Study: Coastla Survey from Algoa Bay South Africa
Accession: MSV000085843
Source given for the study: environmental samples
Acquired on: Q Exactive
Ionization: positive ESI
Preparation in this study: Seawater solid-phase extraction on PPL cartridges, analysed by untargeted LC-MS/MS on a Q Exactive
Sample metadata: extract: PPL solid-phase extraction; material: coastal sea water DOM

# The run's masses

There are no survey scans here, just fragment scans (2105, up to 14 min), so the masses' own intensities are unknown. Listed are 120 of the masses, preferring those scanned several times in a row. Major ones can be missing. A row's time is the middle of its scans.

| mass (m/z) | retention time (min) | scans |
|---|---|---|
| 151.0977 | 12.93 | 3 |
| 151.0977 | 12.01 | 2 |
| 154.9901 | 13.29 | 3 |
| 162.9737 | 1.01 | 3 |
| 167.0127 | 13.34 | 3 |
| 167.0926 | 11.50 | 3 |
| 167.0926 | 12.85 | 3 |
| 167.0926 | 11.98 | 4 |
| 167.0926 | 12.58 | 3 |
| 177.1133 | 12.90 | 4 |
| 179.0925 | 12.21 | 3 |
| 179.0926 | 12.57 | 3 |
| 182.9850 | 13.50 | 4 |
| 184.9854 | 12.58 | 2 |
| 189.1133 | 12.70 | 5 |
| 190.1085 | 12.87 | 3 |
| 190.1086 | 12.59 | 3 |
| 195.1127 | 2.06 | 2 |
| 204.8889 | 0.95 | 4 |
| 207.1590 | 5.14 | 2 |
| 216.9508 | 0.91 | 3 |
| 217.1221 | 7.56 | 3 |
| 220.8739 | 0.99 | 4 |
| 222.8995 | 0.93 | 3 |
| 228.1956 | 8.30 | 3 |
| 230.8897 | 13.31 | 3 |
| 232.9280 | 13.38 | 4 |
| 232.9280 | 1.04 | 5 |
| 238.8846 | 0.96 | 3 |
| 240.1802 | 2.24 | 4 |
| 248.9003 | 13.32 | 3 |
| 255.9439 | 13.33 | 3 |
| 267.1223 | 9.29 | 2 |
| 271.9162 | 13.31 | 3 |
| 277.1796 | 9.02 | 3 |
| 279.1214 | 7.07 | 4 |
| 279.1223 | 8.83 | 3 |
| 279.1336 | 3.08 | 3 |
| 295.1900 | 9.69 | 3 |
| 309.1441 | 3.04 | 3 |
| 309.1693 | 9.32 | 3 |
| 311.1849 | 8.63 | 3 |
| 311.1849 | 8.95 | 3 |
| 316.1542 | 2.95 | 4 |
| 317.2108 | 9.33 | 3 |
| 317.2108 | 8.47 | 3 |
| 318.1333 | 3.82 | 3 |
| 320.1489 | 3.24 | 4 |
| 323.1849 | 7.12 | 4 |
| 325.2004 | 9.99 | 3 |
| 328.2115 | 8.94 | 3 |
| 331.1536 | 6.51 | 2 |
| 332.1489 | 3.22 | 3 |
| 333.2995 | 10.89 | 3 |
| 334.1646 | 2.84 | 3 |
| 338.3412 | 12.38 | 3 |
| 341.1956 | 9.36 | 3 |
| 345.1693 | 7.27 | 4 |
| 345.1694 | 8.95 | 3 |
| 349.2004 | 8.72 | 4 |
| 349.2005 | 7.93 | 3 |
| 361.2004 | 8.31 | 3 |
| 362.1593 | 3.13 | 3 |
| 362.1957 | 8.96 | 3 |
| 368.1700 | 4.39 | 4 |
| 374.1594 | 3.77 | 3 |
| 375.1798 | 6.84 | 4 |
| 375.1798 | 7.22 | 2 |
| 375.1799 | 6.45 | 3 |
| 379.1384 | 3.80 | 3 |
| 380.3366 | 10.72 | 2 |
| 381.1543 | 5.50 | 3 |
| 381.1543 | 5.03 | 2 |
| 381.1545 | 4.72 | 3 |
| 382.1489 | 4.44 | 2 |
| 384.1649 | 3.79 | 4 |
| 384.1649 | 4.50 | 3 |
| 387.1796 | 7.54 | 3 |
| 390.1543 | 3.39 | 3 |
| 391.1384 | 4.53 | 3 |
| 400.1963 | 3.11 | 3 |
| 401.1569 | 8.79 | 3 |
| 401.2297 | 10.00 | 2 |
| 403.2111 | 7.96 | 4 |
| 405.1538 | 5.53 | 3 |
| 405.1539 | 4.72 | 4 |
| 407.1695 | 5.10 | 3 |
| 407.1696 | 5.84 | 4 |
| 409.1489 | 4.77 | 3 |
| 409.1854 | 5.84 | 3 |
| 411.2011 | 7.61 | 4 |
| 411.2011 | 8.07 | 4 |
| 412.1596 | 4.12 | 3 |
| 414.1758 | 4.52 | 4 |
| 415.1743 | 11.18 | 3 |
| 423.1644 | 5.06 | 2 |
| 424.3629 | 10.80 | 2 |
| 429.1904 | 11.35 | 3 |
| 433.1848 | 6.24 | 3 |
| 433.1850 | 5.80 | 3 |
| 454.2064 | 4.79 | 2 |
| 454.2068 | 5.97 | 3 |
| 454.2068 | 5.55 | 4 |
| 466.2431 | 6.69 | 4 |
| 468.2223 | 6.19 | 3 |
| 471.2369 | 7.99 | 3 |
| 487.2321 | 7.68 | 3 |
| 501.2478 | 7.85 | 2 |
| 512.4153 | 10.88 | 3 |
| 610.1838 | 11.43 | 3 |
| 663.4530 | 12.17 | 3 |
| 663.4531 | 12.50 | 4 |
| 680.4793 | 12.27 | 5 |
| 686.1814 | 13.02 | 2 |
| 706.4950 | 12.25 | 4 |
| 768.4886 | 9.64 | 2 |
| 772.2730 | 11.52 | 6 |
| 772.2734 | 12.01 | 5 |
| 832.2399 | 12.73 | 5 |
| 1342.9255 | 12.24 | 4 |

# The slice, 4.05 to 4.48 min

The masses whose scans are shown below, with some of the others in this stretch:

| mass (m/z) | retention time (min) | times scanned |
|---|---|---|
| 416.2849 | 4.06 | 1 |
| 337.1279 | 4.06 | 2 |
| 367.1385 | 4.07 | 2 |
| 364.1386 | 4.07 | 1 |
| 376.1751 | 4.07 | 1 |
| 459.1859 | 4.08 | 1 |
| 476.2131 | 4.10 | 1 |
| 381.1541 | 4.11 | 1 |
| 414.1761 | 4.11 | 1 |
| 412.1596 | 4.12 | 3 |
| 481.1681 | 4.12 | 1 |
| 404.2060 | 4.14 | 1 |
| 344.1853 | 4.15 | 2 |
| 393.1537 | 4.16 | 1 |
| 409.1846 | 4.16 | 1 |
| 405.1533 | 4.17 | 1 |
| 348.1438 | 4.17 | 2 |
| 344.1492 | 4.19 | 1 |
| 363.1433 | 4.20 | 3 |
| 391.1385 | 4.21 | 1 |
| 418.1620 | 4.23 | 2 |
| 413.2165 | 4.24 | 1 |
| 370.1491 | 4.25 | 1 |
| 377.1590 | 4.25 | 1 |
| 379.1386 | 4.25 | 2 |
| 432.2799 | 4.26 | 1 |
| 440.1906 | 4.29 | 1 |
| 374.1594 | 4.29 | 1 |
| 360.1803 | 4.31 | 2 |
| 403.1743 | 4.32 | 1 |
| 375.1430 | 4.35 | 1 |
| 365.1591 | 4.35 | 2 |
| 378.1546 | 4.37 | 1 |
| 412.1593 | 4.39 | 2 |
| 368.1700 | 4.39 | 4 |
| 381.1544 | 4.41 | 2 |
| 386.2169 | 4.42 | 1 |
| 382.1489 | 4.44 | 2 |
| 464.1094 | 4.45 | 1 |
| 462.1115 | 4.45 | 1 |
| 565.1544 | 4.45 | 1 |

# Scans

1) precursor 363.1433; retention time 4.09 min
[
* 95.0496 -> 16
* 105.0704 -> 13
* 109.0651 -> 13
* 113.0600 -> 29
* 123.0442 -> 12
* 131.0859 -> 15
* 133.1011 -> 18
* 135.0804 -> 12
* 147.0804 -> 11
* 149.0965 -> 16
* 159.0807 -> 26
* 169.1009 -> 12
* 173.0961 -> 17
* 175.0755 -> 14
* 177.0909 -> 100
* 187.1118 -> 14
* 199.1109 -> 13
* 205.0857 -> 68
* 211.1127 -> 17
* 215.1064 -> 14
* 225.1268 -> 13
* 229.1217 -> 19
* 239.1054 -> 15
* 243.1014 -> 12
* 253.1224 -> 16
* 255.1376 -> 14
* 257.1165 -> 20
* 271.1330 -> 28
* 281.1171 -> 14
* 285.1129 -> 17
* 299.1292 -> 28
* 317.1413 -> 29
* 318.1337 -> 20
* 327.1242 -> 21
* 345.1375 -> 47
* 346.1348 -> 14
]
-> Neutral losses: 2 H2O to 327.1242, CH2O2 + H2O to 299.1292, C6H8O6 to 187.1118. Low-mass fragments fit 149.0965 C10H13O+, 133.1011 C10H13+, 131.0859 C10H11+, 123.0442 C7H7O2+, 113.0600 C6H9O2+, 109.0651 C7H9O+, 105.0704 C8H9+, 95.0496 C6H7O+.

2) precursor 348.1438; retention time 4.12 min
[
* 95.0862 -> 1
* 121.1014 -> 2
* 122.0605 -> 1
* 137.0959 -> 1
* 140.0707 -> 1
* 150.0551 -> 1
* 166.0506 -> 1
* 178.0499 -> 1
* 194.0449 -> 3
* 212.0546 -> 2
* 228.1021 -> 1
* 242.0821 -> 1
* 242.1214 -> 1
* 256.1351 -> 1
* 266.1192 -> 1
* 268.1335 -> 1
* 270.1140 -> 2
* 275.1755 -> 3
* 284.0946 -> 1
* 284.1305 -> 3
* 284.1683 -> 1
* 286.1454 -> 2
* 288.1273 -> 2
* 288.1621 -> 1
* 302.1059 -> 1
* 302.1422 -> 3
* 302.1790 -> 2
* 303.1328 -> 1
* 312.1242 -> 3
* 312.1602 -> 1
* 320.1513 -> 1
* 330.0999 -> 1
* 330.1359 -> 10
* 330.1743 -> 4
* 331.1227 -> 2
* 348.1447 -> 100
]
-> The ion is C18H22NO6+.

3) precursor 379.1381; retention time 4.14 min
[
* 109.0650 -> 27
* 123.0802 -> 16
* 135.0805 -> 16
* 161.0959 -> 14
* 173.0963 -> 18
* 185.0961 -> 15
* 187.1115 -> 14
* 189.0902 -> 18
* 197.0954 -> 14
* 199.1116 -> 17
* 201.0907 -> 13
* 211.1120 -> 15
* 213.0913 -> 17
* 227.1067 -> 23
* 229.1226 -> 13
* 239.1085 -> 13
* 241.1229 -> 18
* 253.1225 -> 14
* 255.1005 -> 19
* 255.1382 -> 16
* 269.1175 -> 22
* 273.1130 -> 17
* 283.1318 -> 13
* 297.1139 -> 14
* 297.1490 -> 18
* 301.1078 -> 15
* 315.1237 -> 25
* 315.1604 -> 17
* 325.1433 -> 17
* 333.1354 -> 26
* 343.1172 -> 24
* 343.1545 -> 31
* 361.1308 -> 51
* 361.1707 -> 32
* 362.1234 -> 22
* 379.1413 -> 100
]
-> Ion formula probably C19H23O8+.
Peaks: 109.0650 C7H9O+; 123.0802 C8H11O+; 161.0959 C11H13O+; 173.0963 C12H13O+; 185.0961 C13H13O+; 187.1115 C13H15O+; 199.1116 C14H15O+; 201.0907 C13H13O2+; 211.1120 C15H15O+; 213.0913 C14H13O2+; 227.1067 C15H15O2+; 229.1226 C15H17O2+; 241.1229 C16H17O2+; 253.1225 C17H17O2+; 255.1382 C17H19O2+; 269.1175 C17H17O3+; 273.1130 C16H17O4+; 301.1078 C17H17O5+ loss of C2H6O3; 315.1237 C18H19O5+ loss of CH2O2 + H2O; 343.1172 C19H19O6+ loss of 2 H2O; 379.1413 precursor

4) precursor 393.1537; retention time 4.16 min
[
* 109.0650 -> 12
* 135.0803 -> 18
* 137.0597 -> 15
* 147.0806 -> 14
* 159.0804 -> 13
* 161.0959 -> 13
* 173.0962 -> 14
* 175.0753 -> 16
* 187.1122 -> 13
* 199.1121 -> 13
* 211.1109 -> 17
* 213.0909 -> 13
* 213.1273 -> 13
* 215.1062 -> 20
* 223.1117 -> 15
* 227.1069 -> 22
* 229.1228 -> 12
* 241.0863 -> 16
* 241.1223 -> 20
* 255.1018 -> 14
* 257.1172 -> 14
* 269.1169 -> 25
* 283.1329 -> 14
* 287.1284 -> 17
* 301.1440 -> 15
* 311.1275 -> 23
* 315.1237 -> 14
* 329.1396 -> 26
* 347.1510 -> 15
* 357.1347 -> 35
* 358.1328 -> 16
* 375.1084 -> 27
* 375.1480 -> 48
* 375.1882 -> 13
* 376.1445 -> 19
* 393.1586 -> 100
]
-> Neutral losses: 2 H2O to 357.1347, CH2O2 + H2O to 329.1396, C6H12O6 to 213.0909. Low-mass fragments fit 161.0959 C11H13O+, 159.0804 C11H11O+, 109.0650 C7H9O+.

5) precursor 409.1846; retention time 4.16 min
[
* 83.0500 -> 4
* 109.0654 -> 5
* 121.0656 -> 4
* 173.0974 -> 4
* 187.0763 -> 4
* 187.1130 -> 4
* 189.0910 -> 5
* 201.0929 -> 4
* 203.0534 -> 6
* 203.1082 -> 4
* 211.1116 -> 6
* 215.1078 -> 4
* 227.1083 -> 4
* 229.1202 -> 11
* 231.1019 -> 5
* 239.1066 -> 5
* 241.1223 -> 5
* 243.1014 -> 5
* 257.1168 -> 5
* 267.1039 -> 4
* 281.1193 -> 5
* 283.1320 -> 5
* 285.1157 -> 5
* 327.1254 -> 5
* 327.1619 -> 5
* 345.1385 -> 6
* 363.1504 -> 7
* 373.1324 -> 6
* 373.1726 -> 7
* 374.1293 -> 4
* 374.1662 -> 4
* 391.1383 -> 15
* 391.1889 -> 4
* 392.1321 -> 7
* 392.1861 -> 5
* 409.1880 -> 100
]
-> Low-mass fragments fit 109.0654 C7H9O+.

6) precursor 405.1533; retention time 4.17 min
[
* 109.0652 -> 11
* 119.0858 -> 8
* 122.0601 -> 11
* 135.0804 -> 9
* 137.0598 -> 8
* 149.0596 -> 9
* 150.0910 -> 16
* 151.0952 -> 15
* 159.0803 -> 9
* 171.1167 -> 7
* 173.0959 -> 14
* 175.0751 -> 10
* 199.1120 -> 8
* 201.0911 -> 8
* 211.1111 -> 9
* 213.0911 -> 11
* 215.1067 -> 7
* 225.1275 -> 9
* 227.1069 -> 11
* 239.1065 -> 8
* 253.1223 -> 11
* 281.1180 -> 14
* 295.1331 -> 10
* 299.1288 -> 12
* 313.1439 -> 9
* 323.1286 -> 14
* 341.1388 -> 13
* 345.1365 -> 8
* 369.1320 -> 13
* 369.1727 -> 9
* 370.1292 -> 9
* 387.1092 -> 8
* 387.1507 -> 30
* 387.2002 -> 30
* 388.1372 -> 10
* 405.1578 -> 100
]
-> Ion formula probably C21H25O8+.
Peaks: 109.0652 C7H9O+; 119.0858 C9H11+; 137.0598 C8H9O2+; 149.0596 C9H9O2+; 159.0803 C11H11O+; 171.1167 C13H15+; 173.0959 C12H13O+; 175.0751 C11H11O2+; 199.1120 C14H15O+; 201.0911 C13H13O2+; 211.1111 C15H15O+; 213.0911 C14H13O2+; 215.1067 C14H15O2+; 225.1275 C16H17O+; 227.1069 C15H15O2+; 239.1065 C16H15O2+; 253.1223 C17H17O2+; 281.1180 C18H17O3+; 295.1331 C19H19O3+; 299.1288 C18H19O4+; 313.1439 C19H21O4+ loss of C2H4O4; 323.1286 C20H19O4+; 341.1388 C20H21O5+ loss of CH2O2 + H2O; 405.1578 precursor

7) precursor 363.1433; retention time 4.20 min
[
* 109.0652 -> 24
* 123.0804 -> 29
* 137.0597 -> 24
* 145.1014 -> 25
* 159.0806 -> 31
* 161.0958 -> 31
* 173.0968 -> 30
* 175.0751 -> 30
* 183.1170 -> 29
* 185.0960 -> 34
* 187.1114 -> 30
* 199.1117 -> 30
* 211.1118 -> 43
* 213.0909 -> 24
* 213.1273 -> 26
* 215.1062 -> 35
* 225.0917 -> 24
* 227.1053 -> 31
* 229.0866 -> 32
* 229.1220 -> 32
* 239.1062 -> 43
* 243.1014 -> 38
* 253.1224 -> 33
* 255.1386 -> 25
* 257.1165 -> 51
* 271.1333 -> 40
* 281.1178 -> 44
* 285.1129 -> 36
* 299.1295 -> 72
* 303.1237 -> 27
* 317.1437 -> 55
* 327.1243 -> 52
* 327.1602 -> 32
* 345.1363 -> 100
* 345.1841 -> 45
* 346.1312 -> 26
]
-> Neutral losses: 2 H2O to 327.1243, C2H4O2 to 303.1237, C6H8O6 to 187.1114. Low-mass fragments fit 145.1014 C11H13+, 123.0804 C8H11O+, 109.0652 C7H9O+.

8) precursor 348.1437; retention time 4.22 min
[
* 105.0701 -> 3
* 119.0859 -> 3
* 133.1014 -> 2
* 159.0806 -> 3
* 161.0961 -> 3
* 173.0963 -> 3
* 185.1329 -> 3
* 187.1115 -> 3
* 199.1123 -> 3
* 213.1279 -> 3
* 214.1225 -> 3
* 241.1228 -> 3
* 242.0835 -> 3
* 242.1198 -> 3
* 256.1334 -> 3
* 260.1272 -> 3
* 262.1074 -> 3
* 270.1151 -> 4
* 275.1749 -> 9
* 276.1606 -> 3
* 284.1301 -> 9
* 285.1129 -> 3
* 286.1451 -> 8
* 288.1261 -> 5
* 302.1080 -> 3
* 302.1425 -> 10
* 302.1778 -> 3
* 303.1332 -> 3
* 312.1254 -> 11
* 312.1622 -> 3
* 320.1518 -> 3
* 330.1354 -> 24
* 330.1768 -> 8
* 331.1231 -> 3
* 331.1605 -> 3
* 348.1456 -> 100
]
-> The ion is C18H22NO6+.

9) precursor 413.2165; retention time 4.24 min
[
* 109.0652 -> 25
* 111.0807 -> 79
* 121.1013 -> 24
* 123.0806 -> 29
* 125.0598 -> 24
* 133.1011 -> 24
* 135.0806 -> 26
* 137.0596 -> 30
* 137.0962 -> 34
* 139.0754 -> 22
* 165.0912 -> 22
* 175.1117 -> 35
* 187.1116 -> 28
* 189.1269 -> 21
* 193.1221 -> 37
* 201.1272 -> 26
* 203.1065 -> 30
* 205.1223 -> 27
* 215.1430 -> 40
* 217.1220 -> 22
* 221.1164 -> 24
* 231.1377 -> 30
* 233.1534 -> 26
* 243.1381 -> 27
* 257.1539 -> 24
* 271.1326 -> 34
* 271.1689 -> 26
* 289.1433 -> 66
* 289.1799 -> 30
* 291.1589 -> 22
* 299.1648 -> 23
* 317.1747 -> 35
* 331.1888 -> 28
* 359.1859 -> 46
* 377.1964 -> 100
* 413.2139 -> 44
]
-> Likely formula C21H32O8 ([M+H]+, ion C21H33O8+).
Peaks: 109.0652 C7H9O+; 111.0807 C7H11O+; 121.1013 C9H13+; 123.0806 C8H11O+; 125.0598 C7H9O2+; 133.1011 C10H13+; 137.0596 C8H9O2+; 137.0962 C9H13O+; 139.0754 C8H11O2+; 165.0912 C10H13O2+; 175.1117 C12H15O+; 187.1116 C13H15O+; 189.1269 C13H17O+; 193.1221 C12H17O2+; 201.1272 C14H17O+; 203.1065 C13H15O2+; 205.1223 C13H17O2+; 215.1430 C15H19O+; 217.1220 C14H17O2+; 231.1377 C15H19O2+; 233.1534 C15H21O2+; 271.1689 C18H23O2+; 289.1799 C18H25O3+; 291.1589 C17H23O4+; 299.1648 C19H23O3+; 317.1747 C19H25O4+; 359.1859 C21H27O5+ loss of 3 H2O; 377.1964 C21H29O6+ loss of 2 H2O; 413.2139 precursor

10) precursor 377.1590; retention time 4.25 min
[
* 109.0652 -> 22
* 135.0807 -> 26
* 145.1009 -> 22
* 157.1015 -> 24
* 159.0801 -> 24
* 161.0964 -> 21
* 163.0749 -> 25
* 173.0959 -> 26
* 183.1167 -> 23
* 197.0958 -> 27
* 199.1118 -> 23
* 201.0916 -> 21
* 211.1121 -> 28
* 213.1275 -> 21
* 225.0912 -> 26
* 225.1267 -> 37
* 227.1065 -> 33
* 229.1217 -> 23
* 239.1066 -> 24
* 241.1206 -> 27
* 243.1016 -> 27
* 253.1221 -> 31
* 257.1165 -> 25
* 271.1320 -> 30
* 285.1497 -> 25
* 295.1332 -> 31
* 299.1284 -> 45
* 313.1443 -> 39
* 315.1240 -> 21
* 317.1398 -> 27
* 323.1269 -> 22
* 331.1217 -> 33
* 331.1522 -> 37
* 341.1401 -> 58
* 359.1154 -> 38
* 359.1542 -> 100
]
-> Neutral losses: 2 H2O to 341.1401, C2H4O2 to 317.1398, CH2O2 + H2O to 313.1443, C6H12O6 to 197.0958. Low-mass fragments fit 157.1015 C12H13+, 109.0652 C7H9O+.

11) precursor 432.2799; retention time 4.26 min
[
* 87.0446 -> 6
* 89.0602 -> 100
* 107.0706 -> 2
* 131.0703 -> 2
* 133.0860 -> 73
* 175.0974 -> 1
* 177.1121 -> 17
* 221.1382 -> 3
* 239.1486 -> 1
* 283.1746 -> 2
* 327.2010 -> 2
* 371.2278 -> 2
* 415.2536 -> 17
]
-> Likely Nonaethylene glycol, OCCOCCOCCOCCOCCOCCOCCOCCOCCO (C18H38O10, [M+NH4]+).
Ranked candidates for C18H38O10 [M+NH4]+: Nonaethylene glycol, OCCOCCOCCOCCOCCOCCOCCOCCOCCO, p=88%; none of these, p=12%
Peaks: 87.0446 C4H7O2+; 89.0602 C4H9O2+ from *CCOCCO; 133.0860 C6H13O3+ from *CCOCCOCCO; 177.1121 C8H17O4+ from *CCOCCOCCOCCO; 415.2536 C18H39O10+ loss of NH3

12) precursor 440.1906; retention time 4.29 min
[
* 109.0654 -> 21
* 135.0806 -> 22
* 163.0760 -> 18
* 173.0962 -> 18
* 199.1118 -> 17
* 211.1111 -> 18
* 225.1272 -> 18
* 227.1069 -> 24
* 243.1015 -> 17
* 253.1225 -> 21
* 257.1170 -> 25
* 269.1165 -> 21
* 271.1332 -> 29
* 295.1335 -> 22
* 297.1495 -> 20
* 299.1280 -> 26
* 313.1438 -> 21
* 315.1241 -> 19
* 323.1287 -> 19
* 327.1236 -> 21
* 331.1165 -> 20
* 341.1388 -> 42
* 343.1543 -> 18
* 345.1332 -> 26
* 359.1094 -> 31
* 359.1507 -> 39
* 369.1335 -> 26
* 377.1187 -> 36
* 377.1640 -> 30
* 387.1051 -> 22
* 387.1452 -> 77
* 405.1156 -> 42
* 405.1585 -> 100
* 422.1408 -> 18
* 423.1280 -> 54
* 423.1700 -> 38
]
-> Likely formula C21H26O9 ([M+NH4]+, ion C21H30NO9+).
Peaks: 109.0654 C7H9O+; 163.0760 C10H11O2+; 173.0962 C12H13O+; 199.1118 C14H15O+; 211.1111 C15H15O+; 225.1272 C16H17O+; 227.1069 C15H15O2+; 243.1015 C15H15O3+; 257.1170 C16H17O3+; 271.1332 C17H19O3+; 295.1335 C19H19O3+; 297.1495 C19H21O3+; 299.1280 C18H19O4+; 313.1438 C19H21O4+; 315.1241 C18H19O5+; 323.1287 C20H19O4+; 327.1236 C19H19O5+; 341.1388 C20H21O5+; 343.1543 C20H23O5+; 345.1332 C19H21O6+; 359.1507 C20H23O6+; 369.1335 C21H21O6+; 387.1452 C21H23O7+ loss of 2 H2O + NH3

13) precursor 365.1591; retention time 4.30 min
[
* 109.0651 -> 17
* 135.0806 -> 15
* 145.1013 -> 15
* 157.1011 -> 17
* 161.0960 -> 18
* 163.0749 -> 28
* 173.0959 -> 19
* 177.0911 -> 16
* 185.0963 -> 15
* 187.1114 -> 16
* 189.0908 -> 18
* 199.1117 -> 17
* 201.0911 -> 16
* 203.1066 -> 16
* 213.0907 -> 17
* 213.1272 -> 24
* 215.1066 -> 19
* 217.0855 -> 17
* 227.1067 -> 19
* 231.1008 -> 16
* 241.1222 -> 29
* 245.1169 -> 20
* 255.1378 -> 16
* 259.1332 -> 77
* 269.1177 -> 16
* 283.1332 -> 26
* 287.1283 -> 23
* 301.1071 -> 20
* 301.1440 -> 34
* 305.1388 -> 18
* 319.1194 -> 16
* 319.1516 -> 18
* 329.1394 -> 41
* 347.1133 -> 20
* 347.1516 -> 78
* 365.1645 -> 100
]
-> Neutral losses: 2 H2O to 329.1394, C2H6O to 319.1194, C2H4O2 to 305.1388, CH2O2 + H2O to 301.1440. Low-mass fragments fit 161.0960 C11H13O+, 157.1011 C12H13+, 145.1013 C11H13+, 109.0651 C7H9O+.

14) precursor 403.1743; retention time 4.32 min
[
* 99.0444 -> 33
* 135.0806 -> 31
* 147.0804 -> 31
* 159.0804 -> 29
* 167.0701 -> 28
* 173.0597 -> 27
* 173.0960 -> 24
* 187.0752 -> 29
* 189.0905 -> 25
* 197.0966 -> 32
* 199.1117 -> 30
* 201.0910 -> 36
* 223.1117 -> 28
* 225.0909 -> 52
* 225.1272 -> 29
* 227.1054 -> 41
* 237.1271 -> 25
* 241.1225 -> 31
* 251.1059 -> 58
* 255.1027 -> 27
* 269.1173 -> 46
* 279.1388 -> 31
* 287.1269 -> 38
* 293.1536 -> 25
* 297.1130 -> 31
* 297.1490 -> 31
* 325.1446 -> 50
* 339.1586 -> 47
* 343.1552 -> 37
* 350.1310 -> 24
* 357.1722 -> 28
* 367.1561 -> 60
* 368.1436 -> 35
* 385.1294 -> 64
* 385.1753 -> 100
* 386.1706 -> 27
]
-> Neutral losses: C2H4O2 to 343.1552, CH2O2 + H2O to 339.1586, C6H10O5 to 241.1225, C6H12O6 to 223.1117. Low-mass fragments fit 99.0444 C5H7O2+.

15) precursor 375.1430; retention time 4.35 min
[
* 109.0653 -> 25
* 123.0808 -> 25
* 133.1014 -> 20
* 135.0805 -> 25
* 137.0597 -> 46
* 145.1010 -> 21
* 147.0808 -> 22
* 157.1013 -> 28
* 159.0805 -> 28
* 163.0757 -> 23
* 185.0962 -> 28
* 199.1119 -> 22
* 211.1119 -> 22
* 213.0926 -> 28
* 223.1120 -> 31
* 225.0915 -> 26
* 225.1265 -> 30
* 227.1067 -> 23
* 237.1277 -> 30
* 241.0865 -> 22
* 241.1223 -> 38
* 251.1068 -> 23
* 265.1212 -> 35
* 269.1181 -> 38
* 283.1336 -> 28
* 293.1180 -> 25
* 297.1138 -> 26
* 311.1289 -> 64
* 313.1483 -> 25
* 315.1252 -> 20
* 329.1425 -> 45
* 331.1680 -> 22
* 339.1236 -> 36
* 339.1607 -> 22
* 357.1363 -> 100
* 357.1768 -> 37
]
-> Neutral losses: 2 H2O to 339.1236, CH2O2 + H2O to 311.1289, C6H8O6 to 199.1119. Low-mass fragments fit 157.1013 C12H13+, 145.1010 C11H13+, 133.1014 C10H13+, 123.0808 C8H11O+, 109.0653 C7H9O+.

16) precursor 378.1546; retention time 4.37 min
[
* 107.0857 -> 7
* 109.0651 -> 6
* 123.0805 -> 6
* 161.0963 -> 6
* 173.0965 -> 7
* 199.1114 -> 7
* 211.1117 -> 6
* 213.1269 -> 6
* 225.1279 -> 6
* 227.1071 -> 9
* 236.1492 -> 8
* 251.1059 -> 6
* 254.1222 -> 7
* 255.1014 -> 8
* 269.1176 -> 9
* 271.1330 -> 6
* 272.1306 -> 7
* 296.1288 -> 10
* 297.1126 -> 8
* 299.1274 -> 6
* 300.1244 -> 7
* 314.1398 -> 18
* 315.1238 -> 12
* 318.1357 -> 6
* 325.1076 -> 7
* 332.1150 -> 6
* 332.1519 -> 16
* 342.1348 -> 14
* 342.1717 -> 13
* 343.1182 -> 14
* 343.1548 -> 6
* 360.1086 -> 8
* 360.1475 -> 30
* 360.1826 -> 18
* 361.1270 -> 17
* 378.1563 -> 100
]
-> Likely formula C19H23NO7 ([M+H]+, ion C19H24NO7+).
Ranked candidates for C19H23NO7 [M+H]+: Abybetaomicin B, CC1CC(C)C2(O)CC(=NO2)C2C(O)C3OC4=C(C(=O)OC42CC3C)C1=O, p=5%; abyssomicin G, CC1CC(C)C(=O)C2=C3OC4C(C)CC3(OC2=O)C(C(=NO)CC1=O)C4O, p=5%; none of these, p=90%
Peaks: 107.0857 C8H11+; 109.0651 C7H9O+; 123.0805 C8H11O+; 161.0963 C11H13O+; 173.0965 C12H13O+; 199.1114 C14H15O+; 211.1117 C15H15O+; 213.1269 C15H17O+; 225.1279 C16H17O+; 227.1071 C15H15O2+; 255.1014 C16H15O3+; 269.1176 C17H17O3+; 271.1330 C17H19O3+; 296.1288 C18H18NO3+; 297.1126 C18H17O4+; 299.1274 C18H19O4+ loss of CH5NO3; 300.1244 C17H18NO4+ loss of C2H6O3; 314.1398 C18H20NO4+ loss of CH2O2 + H2O; 315.1238 C18H19O5+ loss of CH5NO2; 325.1076 C19H17O5+ loss of 2 H2O + NH3; 342.1348 C19H20NO5+ loss of 2 H2O; 343.1182 C19H19O6+ loss of H2O + NH3; 378.1563 precursor

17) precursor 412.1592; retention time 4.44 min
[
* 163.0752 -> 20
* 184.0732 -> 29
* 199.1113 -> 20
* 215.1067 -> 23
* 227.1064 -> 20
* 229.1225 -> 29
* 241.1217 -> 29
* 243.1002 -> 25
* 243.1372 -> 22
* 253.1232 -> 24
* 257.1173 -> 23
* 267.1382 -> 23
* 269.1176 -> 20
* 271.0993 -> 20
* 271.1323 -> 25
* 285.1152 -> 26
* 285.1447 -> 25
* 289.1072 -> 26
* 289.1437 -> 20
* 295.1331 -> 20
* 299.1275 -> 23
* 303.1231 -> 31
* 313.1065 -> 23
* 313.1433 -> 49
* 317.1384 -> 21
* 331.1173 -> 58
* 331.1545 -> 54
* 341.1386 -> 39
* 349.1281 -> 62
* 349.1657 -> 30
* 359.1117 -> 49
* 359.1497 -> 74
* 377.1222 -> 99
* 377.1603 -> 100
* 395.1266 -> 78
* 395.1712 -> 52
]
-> The ion is C19H26NO9+.

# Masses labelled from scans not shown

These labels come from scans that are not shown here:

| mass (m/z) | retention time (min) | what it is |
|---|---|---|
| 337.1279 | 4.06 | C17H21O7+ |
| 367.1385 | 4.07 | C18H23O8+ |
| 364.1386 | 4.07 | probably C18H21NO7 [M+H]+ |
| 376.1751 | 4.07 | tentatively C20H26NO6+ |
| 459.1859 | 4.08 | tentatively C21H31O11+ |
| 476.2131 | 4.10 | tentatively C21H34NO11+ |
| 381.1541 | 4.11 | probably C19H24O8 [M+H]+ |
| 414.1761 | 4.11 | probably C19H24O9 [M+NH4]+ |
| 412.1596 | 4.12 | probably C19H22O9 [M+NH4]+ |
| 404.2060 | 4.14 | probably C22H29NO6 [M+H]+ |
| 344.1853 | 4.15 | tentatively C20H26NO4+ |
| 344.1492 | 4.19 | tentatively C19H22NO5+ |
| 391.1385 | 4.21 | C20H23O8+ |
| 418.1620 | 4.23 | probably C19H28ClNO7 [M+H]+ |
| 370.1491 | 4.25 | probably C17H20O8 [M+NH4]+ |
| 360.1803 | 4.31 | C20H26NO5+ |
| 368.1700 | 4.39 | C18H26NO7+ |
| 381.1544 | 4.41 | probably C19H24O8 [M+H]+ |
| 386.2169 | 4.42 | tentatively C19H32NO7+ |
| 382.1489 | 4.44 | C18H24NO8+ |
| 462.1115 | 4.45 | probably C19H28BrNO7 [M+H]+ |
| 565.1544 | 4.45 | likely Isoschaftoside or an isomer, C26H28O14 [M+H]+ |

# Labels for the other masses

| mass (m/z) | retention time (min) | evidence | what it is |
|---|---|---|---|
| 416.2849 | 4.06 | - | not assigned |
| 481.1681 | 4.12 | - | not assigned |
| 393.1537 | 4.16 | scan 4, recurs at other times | not assigned (perhaps background, or a peak's tail) |
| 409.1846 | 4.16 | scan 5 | not assigned |
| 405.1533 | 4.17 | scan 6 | tentatively C21H25O8+ |
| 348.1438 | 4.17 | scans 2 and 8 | probably C18H22NO6+ |
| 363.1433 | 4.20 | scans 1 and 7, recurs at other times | not assigned (perhaps background, or a peak's tail) |
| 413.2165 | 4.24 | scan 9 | probably C21H32O8 [M+H]+ |
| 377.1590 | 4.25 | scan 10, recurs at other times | not assigned (perhaps background, or a peak's tail) |
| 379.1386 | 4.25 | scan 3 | tentatively C19H23O8+ |
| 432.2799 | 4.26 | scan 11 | likely Nonaethylene glycol, C18H38O10 [M+NH4]+, usually a lab contaminant |
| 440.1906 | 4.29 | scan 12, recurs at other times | probably C21H26O9 [M+NH4]+ (perhaps background, or a peak's tail) |
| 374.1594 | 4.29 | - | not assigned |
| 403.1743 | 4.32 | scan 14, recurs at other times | not assigned (perhaps background, or a peak's tail) |
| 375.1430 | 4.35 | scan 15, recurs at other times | not assigned (perhaps background, or a peak's tail) |
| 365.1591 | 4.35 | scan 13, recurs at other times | not assigned (perhaps background, or a peak's tail) |
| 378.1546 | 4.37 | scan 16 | probably C19H23NO7 [M+H]+ |
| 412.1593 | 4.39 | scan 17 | probably C19H26NO9+ |
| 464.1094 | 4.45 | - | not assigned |